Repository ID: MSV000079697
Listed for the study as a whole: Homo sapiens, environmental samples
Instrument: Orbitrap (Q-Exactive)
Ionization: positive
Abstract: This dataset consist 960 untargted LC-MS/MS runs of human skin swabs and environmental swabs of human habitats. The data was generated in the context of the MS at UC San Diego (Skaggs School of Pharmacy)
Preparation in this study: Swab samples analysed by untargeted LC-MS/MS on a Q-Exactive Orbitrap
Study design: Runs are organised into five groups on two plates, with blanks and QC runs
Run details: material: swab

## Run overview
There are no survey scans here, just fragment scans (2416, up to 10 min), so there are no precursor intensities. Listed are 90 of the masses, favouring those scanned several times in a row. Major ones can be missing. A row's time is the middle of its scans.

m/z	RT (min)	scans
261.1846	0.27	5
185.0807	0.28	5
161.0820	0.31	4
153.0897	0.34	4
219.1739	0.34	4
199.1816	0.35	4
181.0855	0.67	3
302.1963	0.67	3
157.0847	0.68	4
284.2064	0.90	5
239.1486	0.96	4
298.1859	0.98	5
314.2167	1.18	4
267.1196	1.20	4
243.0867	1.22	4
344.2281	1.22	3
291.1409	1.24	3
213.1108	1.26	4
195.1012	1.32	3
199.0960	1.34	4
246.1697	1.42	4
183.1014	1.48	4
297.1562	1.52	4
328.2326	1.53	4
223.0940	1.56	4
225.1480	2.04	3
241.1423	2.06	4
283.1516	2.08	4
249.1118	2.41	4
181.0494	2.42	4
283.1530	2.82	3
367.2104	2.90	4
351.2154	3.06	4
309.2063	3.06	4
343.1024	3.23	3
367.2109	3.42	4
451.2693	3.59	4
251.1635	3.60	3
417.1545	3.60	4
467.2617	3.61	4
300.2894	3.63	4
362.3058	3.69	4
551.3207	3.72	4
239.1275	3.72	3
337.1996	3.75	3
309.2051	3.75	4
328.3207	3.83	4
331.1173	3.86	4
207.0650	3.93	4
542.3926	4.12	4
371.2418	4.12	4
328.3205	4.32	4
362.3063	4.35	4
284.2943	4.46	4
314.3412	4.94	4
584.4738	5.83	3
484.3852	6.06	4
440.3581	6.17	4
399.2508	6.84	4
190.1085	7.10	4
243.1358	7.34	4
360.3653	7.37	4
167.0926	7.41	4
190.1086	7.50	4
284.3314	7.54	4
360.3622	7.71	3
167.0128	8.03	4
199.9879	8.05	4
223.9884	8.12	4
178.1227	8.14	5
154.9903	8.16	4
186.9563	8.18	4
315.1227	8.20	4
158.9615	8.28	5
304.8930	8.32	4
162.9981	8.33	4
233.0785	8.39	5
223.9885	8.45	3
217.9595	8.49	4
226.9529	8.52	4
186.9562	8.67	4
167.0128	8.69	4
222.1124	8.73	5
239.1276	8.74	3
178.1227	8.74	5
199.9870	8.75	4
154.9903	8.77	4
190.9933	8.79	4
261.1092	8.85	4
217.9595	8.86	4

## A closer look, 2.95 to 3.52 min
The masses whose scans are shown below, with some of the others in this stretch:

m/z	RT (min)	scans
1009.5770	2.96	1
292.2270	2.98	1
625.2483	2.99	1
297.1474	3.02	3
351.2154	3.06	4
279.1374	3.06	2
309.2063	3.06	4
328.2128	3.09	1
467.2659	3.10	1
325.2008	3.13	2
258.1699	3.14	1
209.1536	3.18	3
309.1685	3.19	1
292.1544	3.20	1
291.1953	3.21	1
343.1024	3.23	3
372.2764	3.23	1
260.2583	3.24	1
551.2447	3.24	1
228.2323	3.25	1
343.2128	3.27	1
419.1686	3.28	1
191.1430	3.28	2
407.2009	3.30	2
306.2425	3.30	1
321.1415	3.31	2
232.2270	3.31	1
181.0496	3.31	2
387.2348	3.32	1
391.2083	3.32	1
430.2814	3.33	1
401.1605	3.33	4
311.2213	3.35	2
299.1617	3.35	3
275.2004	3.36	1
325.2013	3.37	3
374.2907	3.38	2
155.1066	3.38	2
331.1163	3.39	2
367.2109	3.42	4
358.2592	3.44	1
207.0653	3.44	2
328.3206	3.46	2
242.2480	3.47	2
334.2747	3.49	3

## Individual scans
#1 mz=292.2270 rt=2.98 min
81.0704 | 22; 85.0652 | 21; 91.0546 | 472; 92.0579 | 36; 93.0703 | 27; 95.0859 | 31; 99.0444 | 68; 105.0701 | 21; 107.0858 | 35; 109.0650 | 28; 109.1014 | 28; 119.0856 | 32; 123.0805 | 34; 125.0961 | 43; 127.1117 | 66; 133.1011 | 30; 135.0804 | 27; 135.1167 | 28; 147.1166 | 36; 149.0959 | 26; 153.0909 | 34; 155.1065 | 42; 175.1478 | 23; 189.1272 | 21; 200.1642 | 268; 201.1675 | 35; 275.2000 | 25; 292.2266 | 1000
Likely formula C18H30NO2 ([M]+, ion C18H30NO2+). Confidence 0.85.
Possible structures for C18H30NO2 [M]+ (probability): 0.21 C[N+](C)(CCCCCCCCC(=O)O)Cc1ccccc1 (in silico) | 0.79 not listed
Assigned peaks: 81.0704 C6H9+ | 85.0652 C5H9O+ | 91.0546 C7H7+ | 93.0703 C7H9+ (loss of C11H21NO2) | 95.0859 C7H11+ (loss of C11H19NO2) | 99.0444 C5H7O2+ (loss of C13H23N) | 105.0701 C8H9+ (loss of C10H21NO2) | 107.0858 C8H11+ (loss of C10H19NO2) | 109.0650 C7H9O+ (loss of C11H21NO) | 109.1014 C8H13+ (loss of C10H17NO2) | 119.0856 C9H11+ (loss of C9H19NO2) | 123.0805 C8H11O+ (loss of C10H19NO) | 125.0961 C8H13O+ (loss of C10H17NO) | 127.1117 C8H15O+ (loss of C10H15NO) | 135.0804 C9H11O+ (loss of C9H19NO) | 135.1167 C10H15+ (loss of C8H15NO2) | 147.1166 C11H15+ (loss of C7H15NO2) | 149.0959 C10H13O+ (loss of C8H17NO) | 153.0909 C9H13O2+ (loss of C9H17N) | 155.1065 C9H15O2+ (loss of C9H15N) | 175.1478 C13H19+ (loss of C5H11NO2) | 189.1272 C13H17O+ (loss of C5H13NO) | 200.1642 C11H22NO2+ (loss of C7H8) | 275.2000 C18H27O2+ (loss of NH3) | 292.2266 precursor

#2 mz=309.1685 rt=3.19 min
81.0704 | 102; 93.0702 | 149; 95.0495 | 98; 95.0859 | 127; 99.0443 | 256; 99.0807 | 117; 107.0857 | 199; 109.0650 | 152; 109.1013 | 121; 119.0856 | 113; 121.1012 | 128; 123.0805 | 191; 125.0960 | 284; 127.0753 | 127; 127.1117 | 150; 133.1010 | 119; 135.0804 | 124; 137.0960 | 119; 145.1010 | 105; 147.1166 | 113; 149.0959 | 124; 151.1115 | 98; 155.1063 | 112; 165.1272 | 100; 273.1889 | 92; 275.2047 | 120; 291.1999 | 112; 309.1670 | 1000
Neutral losses: C6H10O5 to 147.1166. Tentative formulas, best first: C17H25O5+, score 0.61. If C17H25O5+: assigned product ions: 165.1272 C11H17O+, 155.1063 C9H15O2+, 151.1115 C10H15O+, 149.0959 C10H13O+, 147.1166 C11H15+, 145.1010 C11H13+, 137.0960 C9H13O+, 135.0804 C9H11O+, 127.1117 C8H15O+, 127.0753 C7H11O2+, 125.0960 C8H13O+, 123.0805 C8H11O+, 121.1012 C9H13+, 119.0856 C9H11+, 109.1013 C8H13+, 109.0650 C7H9O+, 107.0857 C8H11+, 99.0807 C6H11O+, 99.0443 C5H7O2+, 95.0859 C7H11+, 95.0495 C6H7O+, 93.0702 C7H9+, 81.0704 C6H9+.

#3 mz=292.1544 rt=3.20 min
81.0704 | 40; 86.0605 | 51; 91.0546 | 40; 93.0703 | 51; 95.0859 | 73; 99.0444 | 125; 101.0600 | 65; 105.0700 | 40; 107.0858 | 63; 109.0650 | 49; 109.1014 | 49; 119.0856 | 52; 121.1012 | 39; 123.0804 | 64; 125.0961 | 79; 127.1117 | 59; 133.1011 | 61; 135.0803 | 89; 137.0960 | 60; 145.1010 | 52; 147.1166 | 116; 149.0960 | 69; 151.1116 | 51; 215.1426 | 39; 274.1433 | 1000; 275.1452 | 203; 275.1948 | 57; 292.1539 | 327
Ion formula C16H22NO4+; adduct and structure open. Confidence 0.99.
Assigned peaks: 81.0704 C6H9+ | 86.0605 C4H8NO+ | 91.0546 C7H7+ | 93.0703 C7H9+ (loss of C9H13NO4) | 95.0859 C7H11+ (loss of C9H11NO4) | 99.0444 C5H7O2+ (loss of C11H15NO2) | 101.0600 C5H9O2+ (loss of C11H13NO2) | 105.0700 C8H9+ (loss of C8H13NO4) | 107.0858 C8H11+ (loss of C8H11NO4) | 109.0650 C7H9O+ (loss of C9H13NO3) | 109.1014 C8H13+ (loss of C8H9NO4) | 119.0856 C9H11+ (loss of C7H11NO4) | 123.0804 C8H11O+ (loss of C8H11NO3) | 125.0961 C8H13O+ (loss of C8H9NO3) | 127.1117 C8H15O+ (loss of C8H7NO3) | 135.0803 C9H11O+ (loss of C7H11NO3) | 137.0960 C9H13O+ (loss of C7H9NO3) | 145.1010 C11H13+ (loss of C5H9NO4) | 147.1166 C11H15+ (loss of C5H7NO4) | 149.0960 C10H13O+ (loss of C6H9NO3) | 151.1116 C10H15O+ (loss of C6H7NO3) | 274.1433 C16H20NO3+ (loss of H2O) | 292.1539 precursor

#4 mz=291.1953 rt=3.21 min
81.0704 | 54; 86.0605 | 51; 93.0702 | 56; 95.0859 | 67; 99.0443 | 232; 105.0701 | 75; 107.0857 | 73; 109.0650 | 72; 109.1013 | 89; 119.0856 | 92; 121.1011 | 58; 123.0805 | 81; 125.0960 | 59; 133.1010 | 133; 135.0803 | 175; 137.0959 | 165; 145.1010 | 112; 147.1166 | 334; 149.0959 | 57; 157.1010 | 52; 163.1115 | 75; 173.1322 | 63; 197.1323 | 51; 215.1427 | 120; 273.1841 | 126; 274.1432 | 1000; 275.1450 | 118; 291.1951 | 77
Likely formula C18H26O3 ([M+H]+, ion C18H27O3+). Confidence 0.77.
Assigned peaks: 81.0704 C6H9+ | 93.0702 C7H9+ (loss of C11H18O3) | 95.0859 C7H11+ (loss of C11H16O3) | 99.0443 C5H7O2+ (loss of C13H20O) | 105.0701 C8H9+ (loss of C10H18O3) | 107.0857 C8H11+ (loss of C10H16O3) | 109.0650 C7H9O+ (loss of C11H18O2) | 109.1013 C8H13+ (loss of C10H14O3) | 119.0856 C9H11+ (loss of C9H16O3) | 121.1011 C9H13+ (loss of C9H14O3) | 123.0805 C8H11O+ (loss of C10H16O2) | 125.0960 C8H13O+ (loss of C10H14O2) | 135.0803 C9H11O+ (loss of C9H16O2) | 137.0959 C9H13O+ (loss of C9H14O2) | 145.1010 C11H13+ (loss of C7H14O3) | 147.1166 C11H15+ (loss of C7H12O3) | 149.0959 C10H13O+ (loss of C8H14O2) | 157.1010 C12H13+ (loss of C6H14O3) | 163.1115 C11H15O+ (loss of C7H12O2) | 173.1322 C13H17+ (loss of C5H10O3) | 197.1323 C15H17+ | 215.1427 C15H19O+ (loss of C3H8O2) | 273.1841 C18H25O2+ (loss of H2O) | 291.1951 precursor

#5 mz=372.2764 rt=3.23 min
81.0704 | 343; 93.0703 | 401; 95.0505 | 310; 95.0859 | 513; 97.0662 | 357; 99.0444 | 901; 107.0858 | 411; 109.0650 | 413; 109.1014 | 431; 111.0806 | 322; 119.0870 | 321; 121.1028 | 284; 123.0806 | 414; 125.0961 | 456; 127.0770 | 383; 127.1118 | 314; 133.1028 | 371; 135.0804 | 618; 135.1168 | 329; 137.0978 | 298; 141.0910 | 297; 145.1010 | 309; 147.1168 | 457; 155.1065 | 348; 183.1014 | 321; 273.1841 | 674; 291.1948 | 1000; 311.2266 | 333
Best ion formula, uncertain: C20H38NO5+. This scan alone may not settle the call. Confidence 0.70.
Assigned peaks: 81.0704 C6H9+ | 93.0703 C7H9+ | 95.0859 C7H11+ | 99.0444 C5H7O2+ | 107.0858 C8H11+ | 109.0650 C7H9O+ | 109.1014 C8H13+ | 111.0806 C7H11O+ | 123.0806 C8H11O+ | 125.0961 C8H13O+ | 127.1118 C8H15O+ | 135.0804 C9H11O+ | 135.1168 C10H15+ | 141.0910 C8H13O2+ | 145.1010 C11H13+ | 147.1168 C11H15+ | 155.1065 C9H15O2+ | 183.1014 C10H15O3+ (loss of C10H23NO2) | 273.1841 C18H25O2+ | 291.1948 C18H27O3+

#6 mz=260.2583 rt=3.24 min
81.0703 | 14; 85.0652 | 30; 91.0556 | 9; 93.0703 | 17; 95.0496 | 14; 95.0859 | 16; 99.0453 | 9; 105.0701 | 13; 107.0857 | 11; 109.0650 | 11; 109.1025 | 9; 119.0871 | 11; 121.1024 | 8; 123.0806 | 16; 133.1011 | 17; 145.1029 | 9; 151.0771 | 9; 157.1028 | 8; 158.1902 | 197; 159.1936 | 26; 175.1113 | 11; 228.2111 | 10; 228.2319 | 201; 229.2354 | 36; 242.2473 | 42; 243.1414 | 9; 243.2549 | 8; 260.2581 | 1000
Likely formula C15H33NO2 ([M+H]+, ion C15H34NO2+). Confidence 0.84.
Possible structures for C15H33NO2 [M+H]+ (probability): 0.42 2-(decylamino)-2-ethylpropane-1,3-diol, CCCCCCCCCCNC(CC)(CO)CO | 0.58 not listed
Assigned peaks: 81.0703 C6H9+ | 85.0652 C5H9O+ | 93.0703 C7H9+ | 95.0859 C7H11+ | 107.0857 C8H11+ | 158.1902 C10H24N+ (loss of C5H10O2) | 228.2319 C14H30NO+ (loss of CH4O) | 242.2473 C15H32NO+ (loss of H2O) | 260.2581 precursor

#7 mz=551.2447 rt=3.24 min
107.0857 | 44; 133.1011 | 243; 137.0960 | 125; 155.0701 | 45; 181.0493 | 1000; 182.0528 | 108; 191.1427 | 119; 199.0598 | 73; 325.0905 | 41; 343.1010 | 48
Best ion formula, uncertain: C28H39O11+. This scan alone may not settle the call. Confidence 0.67.
Possible structures for C28H38O11 [M+H]+ (probability): 0.14 COc1cc(C(=O)OCC2OC(OC(C)C=CC3C(C)=CC(=O)CC3(C)C)C(O)C(O)C2O)cc(OC)c1O (in silico) | 0.86 not listed
Assigned peaks: 107.0857 C8H11+ | 137.0960 C9H13O+ | 155.0701 C8H11O3+ | 181.0493 C9H9O4+ | 191.1427 C13H19O+ | 199.0598 C9H11O5+ | 325.0905 C15H17O8+ | 343.1010 C15H19O9+

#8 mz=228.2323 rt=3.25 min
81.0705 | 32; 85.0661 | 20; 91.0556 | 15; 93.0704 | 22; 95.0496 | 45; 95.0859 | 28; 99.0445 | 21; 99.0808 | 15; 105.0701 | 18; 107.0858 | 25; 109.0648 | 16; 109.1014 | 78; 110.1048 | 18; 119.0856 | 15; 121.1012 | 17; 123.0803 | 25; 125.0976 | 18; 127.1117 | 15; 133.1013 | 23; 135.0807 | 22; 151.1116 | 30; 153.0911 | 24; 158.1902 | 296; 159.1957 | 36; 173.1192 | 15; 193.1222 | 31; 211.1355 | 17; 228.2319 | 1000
Best ion formula, uncertain: C14H30NO+. Confidence 0.83.
Assigned peaks: 81.0705 C6H9+ | 93.0704 C7H9+ | 95.0859 C7H11+ | 99.0808 C6H11O+ (loss of C8H19N) | 107.0858 C8H11+ | 109.1014 C8H13+ | 121.1012 C9H13+ | 127.1117 C8H15O+ (loss of C6H15N) | 158.1902 C10H24N+ (loss of C4H6O) | 228.2319 precursor

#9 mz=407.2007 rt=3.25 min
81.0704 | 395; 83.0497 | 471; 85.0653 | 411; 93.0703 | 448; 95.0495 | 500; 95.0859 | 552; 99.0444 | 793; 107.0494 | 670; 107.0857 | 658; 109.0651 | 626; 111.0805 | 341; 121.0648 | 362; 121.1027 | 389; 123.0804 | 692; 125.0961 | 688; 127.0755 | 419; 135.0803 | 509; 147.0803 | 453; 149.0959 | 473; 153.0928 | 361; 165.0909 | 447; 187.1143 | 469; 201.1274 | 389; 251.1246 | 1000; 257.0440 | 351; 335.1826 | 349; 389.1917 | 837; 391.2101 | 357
Neutral losses: H2O to 389.1917. Fragments with one fitting formula: 109.0651 C7H9O+, 107.0857 C8H11+, 107.0494 C7H7O+, 99.0444 C5H7O2+, 95.0859 C7H11+, 95.0495 C6H7O+, 93.0703 C7H9+, 85.0653 C5H9O+, 83.0497 C5H7O+, 81.0704 C6H9+. Tentative formulas, best first: C17H31N2O9+, score 0.38.

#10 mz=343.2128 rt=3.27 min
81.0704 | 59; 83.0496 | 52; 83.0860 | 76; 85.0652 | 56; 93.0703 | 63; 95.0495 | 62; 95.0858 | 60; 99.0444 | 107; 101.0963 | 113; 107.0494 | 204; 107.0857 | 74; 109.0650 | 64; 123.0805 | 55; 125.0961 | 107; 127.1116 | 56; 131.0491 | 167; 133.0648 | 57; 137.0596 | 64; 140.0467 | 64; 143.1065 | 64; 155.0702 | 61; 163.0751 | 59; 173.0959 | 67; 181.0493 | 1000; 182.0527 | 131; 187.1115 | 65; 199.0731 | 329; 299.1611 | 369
Best ion formula, uncertain: C18H31O6+. This scan alone may not settle the call. Confidence 0.75.
Assigned peaks: 81.0704 C6H9+ | 83.0496 C5H7O+ | 83.0860 C6H11+ | 85.0652 C5H9O+ | 93.0703 C7H9+ | 95.0495 C6H7O+ | 95.0858 C7H11+ | 99.0444 C5H7O2+ | 101.0963 C6H13O+ | 107.0494 C7H7O+ | 107.0857 C8H11+ | 109.0650 C7H9O+ | 123.0805 C8H11O+ | 125.0961 C8H13O+ | 127.1116 C8H15O+ | 131.0491 C9H7O+ | 133.0648 C9H9O+ | 137.0596 C8H9O2+ | 143.1065 C8H15O2+ | 155.0702 C8H11O3+ (loss of C10H20O3) | 163.0751 C10H11O2+ | 173.0959 C12H13O+ | 181.0493 C9H9O4+ | 187.1115 C13H15O+

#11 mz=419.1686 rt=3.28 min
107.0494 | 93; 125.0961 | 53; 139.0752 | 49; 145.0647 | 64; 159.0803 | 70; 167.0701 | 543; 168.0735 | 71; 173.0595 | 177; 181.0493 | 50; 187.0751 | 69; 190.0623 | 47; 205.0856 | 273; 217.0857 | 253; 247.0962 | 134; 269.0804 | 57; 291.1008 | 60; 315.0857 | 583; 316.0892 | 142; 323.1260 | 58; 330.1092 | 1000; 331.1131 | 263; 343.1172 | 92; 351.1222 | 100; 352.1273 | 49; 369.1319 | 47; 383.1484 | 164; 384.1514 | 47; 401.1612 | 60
Likely syringaresinol, COc1cc(C2OCC3C(c4cc(OC)c(O)c(OC)c4)OCC23)cc(OC)c1O or a close isomer (C22H26O8, [M+H]+). Confidence 0.79.
Possible structures for C22H26O8 [M+H]+ (probability): 0.33 syringaresinol, COc1cc(C2OCC3C(c4cc(OC)c(O)c(OC)c4)OCC23)cc(OC)c1O | 0.67 not listed
Assigned peaks: 107.0494 C7H7O+ | 125.0961 C8H13O+ | 139.0752 C8H11O2+ | 145.0647 C10H9O+ | 159.0803 C11H11O+ | 167.0701 C9H11O3+ | 173.0595 C11H9O2+ | 181.0493 C9H9O4+ | 187.0751 C12H11O2+ | 205.0856 C12H13O3+ | 217.0857 C13H13O3+ | 247.0962 C14H15O4+ (loss of C8H12O4) | 269.0804 C16H13O4+ (loss of C6H14O4) | 291.1008 C19H15O3+ | 315.0857 C17H15O6+ (loss of C5H12O2) | 330.1092 C18H18O6+• | 343.1172 C19H19O6+ (loss of C3H8O2) | 351.1222 C21H19O5+ | 369.1319 C21H21O6+ | 383.1484 C22H23O6+ (loss of 2 H2O) | 401.1612 C22H25O7+ (loss of H2O)

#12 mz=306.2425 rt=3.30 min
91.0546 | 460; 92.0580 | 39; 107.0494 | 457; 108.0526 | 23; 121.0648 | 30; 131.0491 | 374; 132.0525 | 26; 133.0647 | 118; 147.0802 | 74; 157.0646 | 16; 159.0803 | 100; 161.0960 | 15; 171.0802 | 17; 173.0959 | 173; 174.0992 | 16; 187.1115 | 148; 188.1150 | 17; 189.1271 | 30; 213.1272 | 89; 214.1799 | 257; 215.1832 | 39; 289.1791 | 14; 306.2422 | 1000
Likely formula C19H32NO2 ([M]+, ion C19H32NO2+). Confidence 0.92.
Possible structures for C19H32NO2 [M]+ (probability): 0.14 C[N+](C)(CCCCCCCCCC(=O)O)Cc1ccccc1 (in silico) | 0.86 not listed
Assigned peaks: 91.0546 C7H7+ | 107.0494 C7H7O+ (loss of C12H25NO) | 121.0648 C8H9O+ (loss of C11H23NO) | 131.0491 C9H7O+ | 133.0647 C9H9O+ (loss of C10H23NO) | 147.0802 C10H11O+ (loss of C9H21NO) | 159.0803 C11H11O+ | 189.1271 C13H17O+ (loss of C6H15NO) | 214.1799 C12H24NO2+ (loss of C7H8) | 306.2422 precursor

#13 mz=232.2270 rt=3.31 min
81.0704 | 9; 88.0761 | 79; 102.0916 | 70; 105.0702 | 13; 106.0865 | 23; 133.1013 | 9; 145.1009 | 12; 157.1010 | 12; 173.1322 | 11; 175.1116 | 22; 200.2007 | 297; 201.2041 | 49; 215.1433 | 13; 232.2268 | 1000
Ion formula C13H30NO2+; adduct and structure open. Confidence 0.98.
Assigned peaks: 200.2007 C12H26NO+ (loss of CH4O) | 232.2268 precursor

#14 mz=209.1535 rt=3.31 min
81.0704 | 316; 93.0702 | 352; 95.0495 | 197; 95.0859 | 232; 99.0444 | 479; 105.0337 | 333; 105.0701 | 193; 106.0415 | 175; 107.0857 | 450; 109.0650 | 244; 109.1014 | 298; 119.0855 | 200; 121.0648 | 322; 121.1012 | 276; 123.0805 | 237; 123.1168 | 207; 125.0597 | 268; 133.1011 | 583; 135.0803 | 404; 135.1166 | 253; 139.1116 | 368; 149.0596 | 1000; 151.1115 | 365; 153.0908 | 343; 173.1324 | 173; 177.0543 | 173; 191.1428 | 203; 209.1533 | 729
Likely formula C13H20O2 ([M+H]+, ion C13H21O2+). Confidence 0.84.
Possible structures for C13H20O2 [M+H]+ (probability): 0.08 CC(=O)C=CC12OC1(C)CCCC2(C)C | 0.06 hydroxy-beta-ionone, CC(=O)C=CC1=C(C)CC(O)CC1(C)C | 0.86 not listed
Assigned peaks: 81.0704 C6H9+ (loss of C7H12O2) | 93.0702 C7H9+ (loss of C6H12O2) | 95.0495 C6H7O+ (loss of C7H14O) | 95.0859 C7H11+ (loss of C6H10O2) | 99.0444 C5H7O2+ (loss of C8H14) | 105.0337 C7H5O+ | 105.0701 C8H9+ (loss of C5H12O2) | 106.0415 C7H6O+• | 107.0857 C8H11+ (loss of C5H10O2) | 109.0650 C7H9O+ (loss of C6H12O) | 109.1014 C8H13+ (loss of C5H8O2) | 119.0855 C9H11+ (loss of C4H10O2) | 121.0648 C8H9O+ (loss of C5H12O) | 121.1012 C9H13+ (loss of C4H8O2) | 123.0805 C8H11O+ (loss of C5H10O) | 123.1168 C9H15+ (loss of C4H6O2) | 125.0597 C7H9O2+ (loss of C6H12) | 135.0803 C9H11O+ (loss of C4H10O) | 135.1166 C10H15+ (loss of C3H6O2) | 139.1116 C9H15O+ (loss of C4H6O) | 151.1115 C10H15O+ (loss of C3H6O) | 153.0908 C9H13O2+ (loss of C4H8) | 173.1324 C13H17+ (loss of 2 H2O) | 191.1428 C13H19O+ (loss of H2O) | 209.1533 precursor

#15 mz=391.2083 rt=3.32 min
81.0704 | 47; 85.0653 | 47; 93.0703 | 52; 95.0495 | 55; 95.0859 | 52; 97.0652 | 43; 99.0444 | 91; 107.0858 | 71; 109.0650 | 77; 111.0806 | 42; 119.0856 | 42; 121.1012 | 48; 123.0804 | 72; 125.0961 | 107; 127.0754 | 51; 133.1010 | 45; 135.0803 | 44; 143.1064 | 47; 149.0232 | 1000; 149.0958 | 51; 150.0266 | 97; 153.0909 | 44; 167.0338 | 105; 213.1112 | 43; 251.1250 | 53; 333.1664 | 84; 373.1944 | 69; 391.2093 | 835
Best ion formula, uncertain: C22H31O6+. This scan alone may not settle the call. Confidence 0.83.
Assigned peaks: 81.0704 C6H9+ | 85.0653 C5H9O+ | 93.0703 C7H9+ | 95.0495 C6H7O+ | 95.0859 C7H11+ | 97.0652 C6H9O+ | 99.0444 C5H7O2+ | 107.0858 C8H11+ | 109.0650 C7H9O+ | 111.0806 C7H11O+ | 119.0856 C9H11+ | 121.1012 C9H13+ | 123.0804 C8H11O+ | 125.0961 C8H13O+ | 127.0754 C7H11O2+ | 135.0803 C9H11O+ | 143.1064 C8H15O2+ | 149.0232 C8H5O3+ | 149.0958 C10H13O+ | 153.0909 C9H13O2+ | 167.0338 C8H7O4+ | 213.1112 C11H17O4+ (loss of C11H14O2) | 391.2093 precursor

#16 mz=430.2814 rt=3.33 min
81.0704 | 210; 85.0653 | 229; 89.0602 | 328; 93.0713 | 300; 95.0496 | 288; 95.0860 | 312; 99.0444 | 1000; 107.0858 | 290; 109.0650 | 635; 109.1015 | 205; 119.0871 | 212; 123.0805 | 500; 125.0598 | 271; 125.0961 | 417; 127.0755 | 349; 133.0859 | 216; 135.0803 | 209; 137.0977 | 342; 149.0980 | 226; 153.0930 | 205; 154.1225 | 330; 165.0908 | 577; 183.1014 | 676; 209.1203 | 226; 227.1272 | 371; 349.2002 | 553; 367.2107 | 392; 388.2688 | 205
Best ion formula, uncertain: C22H40NO7+. This scan alone may not settle the call. Confidence 0.68.
Assigned peaks: 81.0704 C6H9+ | 85.0653 C5H9O+ | 89.0602 C4H9O2+ | 95.0496 C6H7O+ | 95.0860 C7H11+ | 99.0444 C5H7O2+ | 107.0858 C8H11+ | 109.0650 C7H9O+ | 109.1015 C8H13+ | 123.0805 C8H11O+ | 125.0598 C7H9O2+ | 125.0961 C8H13O+ | 127.0755 C7H11O2+ | 135.0803 C9H11O+ | 154.1225 C9H16NO+ | 165.0908 C10H13O2+ | 183.1014 C10H15O3+ | 209.1203 C15H15N+• | 227.1272 C12H19O4+ | 349.2002 C20H29O5+ | 367.2107 C20H31O6+ | 388.2688 C20H38NO6+ (loss of C2H2O)

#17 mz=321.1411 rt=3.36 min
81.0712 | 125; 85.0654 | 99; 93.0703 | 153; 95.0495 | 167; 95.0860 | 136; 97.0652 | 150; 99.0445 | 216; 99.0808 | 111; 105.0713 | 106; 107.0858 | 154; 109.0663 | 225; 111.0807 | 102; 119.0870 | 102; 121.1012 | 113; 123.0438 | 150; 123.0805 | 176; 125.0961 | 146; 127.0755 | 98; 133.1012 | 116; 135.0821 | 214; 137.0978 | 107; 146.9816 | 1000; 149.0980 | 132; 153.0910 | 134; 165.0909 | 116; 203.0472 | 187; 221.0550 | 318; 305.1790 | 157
Fragments with one fitting formula: 121.1012 C9H13+, 111.0807 C7H11O+, 107.0858 C8H11+, 99.0808 C6H11O+, 99.0445 C5H7O2+, 97.0652 C6H9O+, 95.0860 C7H11+, 95.0495 C6H7O+, 93.0703 C7H9+, 85.0654 C5H9O+.

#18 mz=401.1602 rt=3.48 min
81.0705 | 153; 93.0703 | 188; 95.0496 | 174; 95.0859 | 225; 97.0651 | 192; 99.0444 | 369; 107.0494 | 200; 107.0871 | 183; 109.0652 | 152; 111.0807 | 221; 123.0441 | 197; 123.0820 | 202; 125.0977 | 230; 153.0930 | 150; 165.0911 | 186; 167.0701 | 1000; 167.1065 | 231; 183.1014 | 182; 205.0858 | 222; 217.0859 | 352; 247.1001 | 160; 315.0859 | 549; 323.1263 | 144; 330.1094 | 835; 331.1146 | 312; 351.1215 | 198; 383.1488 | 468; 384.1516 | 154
C22H26O8, seen as [M+H-H2O]+; assigned to syringaresinol, COc1cc(C2OCC3C(c4cc(OC)c(O)c(OC)c4)OCC23)cc(OC)c1O. Confidence 0.92.
Possible structures for C22H26O8 [M+H-H2O]+ (probability): 0.92 syringaresinol, COc1cc(C2OCC3C(c4cc(OC)c(O)c(OC)c4)OCC23)cc(OC)c1O | 0.08 not listed
Assigned peaks: 81.0705 C6H9+ | 93.0703 C7H9+ | 95.0496 C6H7O+ | 95.0859 C7H11+ | 97.0651 C6H9O+ | 99.0444 C5H7O2+ | 107.0494 C7H7O+ | 109.0652 C7H9O+ | 111.0807 C7H11O+ | 123.0441 C7H7O2+ | 165.0911 C10H13O2+ | 167.0701 C9H11O3+ | 167.1065 C10H15O2+ | 183.1014 C10H15O3+ | 205.0858 C12H13O3+ (loss of C10H12O4) | 217.0859 C13H13O3+ (loss of C9H12O4) | 315.0859 C17H15O6+ (loss of C5H10O) | 323.1263 C20H19O4+ (loss of C2H6O3) | 330.1094 C18H18O6+• | 351.1215 C21H19O5+ | 383.1488 C22H23O6+ (loss of H2O)

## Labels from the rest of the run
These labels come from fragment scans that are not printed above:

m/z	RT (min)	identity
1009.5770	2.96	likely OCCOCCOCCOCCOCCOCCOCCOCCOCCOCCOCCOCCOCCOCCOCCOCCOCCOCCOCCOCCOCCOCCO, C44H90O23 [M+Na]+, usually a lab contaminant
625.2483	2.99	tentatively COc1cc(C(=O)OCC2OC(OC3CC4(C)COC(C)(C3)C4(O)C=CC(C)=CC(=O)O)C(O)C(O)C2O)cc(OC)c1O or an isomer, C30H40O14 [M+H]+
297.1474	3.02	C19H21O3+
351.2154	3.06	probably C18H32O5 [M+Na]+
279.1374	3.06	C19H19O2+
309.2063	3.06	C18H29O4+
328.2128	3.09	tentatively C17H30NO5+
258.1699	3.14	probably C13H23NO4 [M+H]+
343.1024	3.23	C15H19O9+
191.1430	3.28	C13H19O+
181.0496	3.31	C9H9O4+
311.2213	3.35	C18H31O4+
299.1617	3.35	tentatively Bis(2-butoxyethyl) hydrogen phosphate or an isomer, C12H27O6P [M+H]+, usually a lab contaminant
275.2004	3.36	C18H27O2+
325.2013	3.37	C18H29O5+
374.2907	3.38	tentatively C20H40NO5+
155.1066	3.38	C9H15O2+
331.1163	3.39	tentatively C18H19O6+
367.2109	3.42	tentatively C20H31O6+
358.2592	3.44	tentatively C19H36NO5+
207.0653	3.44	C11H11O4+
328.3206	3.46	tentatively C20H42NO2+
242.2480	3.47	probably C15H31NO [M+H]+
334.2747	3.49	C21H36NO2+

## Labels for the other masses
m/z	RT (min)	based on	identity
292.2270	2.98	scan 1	probably C18H30NO2 [M]+
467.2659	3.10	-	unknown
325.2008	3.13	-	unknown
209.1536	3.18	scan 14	probably C13H20O2 [M+H]+
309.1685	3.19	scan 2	unknown
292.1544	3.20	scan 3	C16H22NO4+
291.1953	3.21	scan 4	probably C18H26O3 [M+H]+
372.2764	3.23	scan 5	tentatively C20H38NO5+
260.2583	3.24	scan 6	probably C15H33NO2 [M+H]+
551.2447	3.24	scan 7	tentatively C28H39O11+
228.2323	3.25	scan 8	tentatively C14H30NO+
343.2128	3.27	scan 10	tentatively C18H31O6+
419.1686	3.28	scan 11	likely syringaresinol or an isomer, C22H26O8 [M+H]+
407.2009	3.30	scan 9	unknown
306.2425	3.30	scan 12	probably C19H32NO2 [M]+
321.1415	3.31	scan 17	unknown
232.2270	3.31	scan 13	C13H30NO2+
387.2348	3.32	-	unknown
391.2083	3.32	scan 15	tentatively C22H31O6+
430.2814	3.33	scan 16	tentatively C22H40NO7+
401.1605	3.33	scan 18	syringaresinol, C22H26O8 [M+H-H2O]+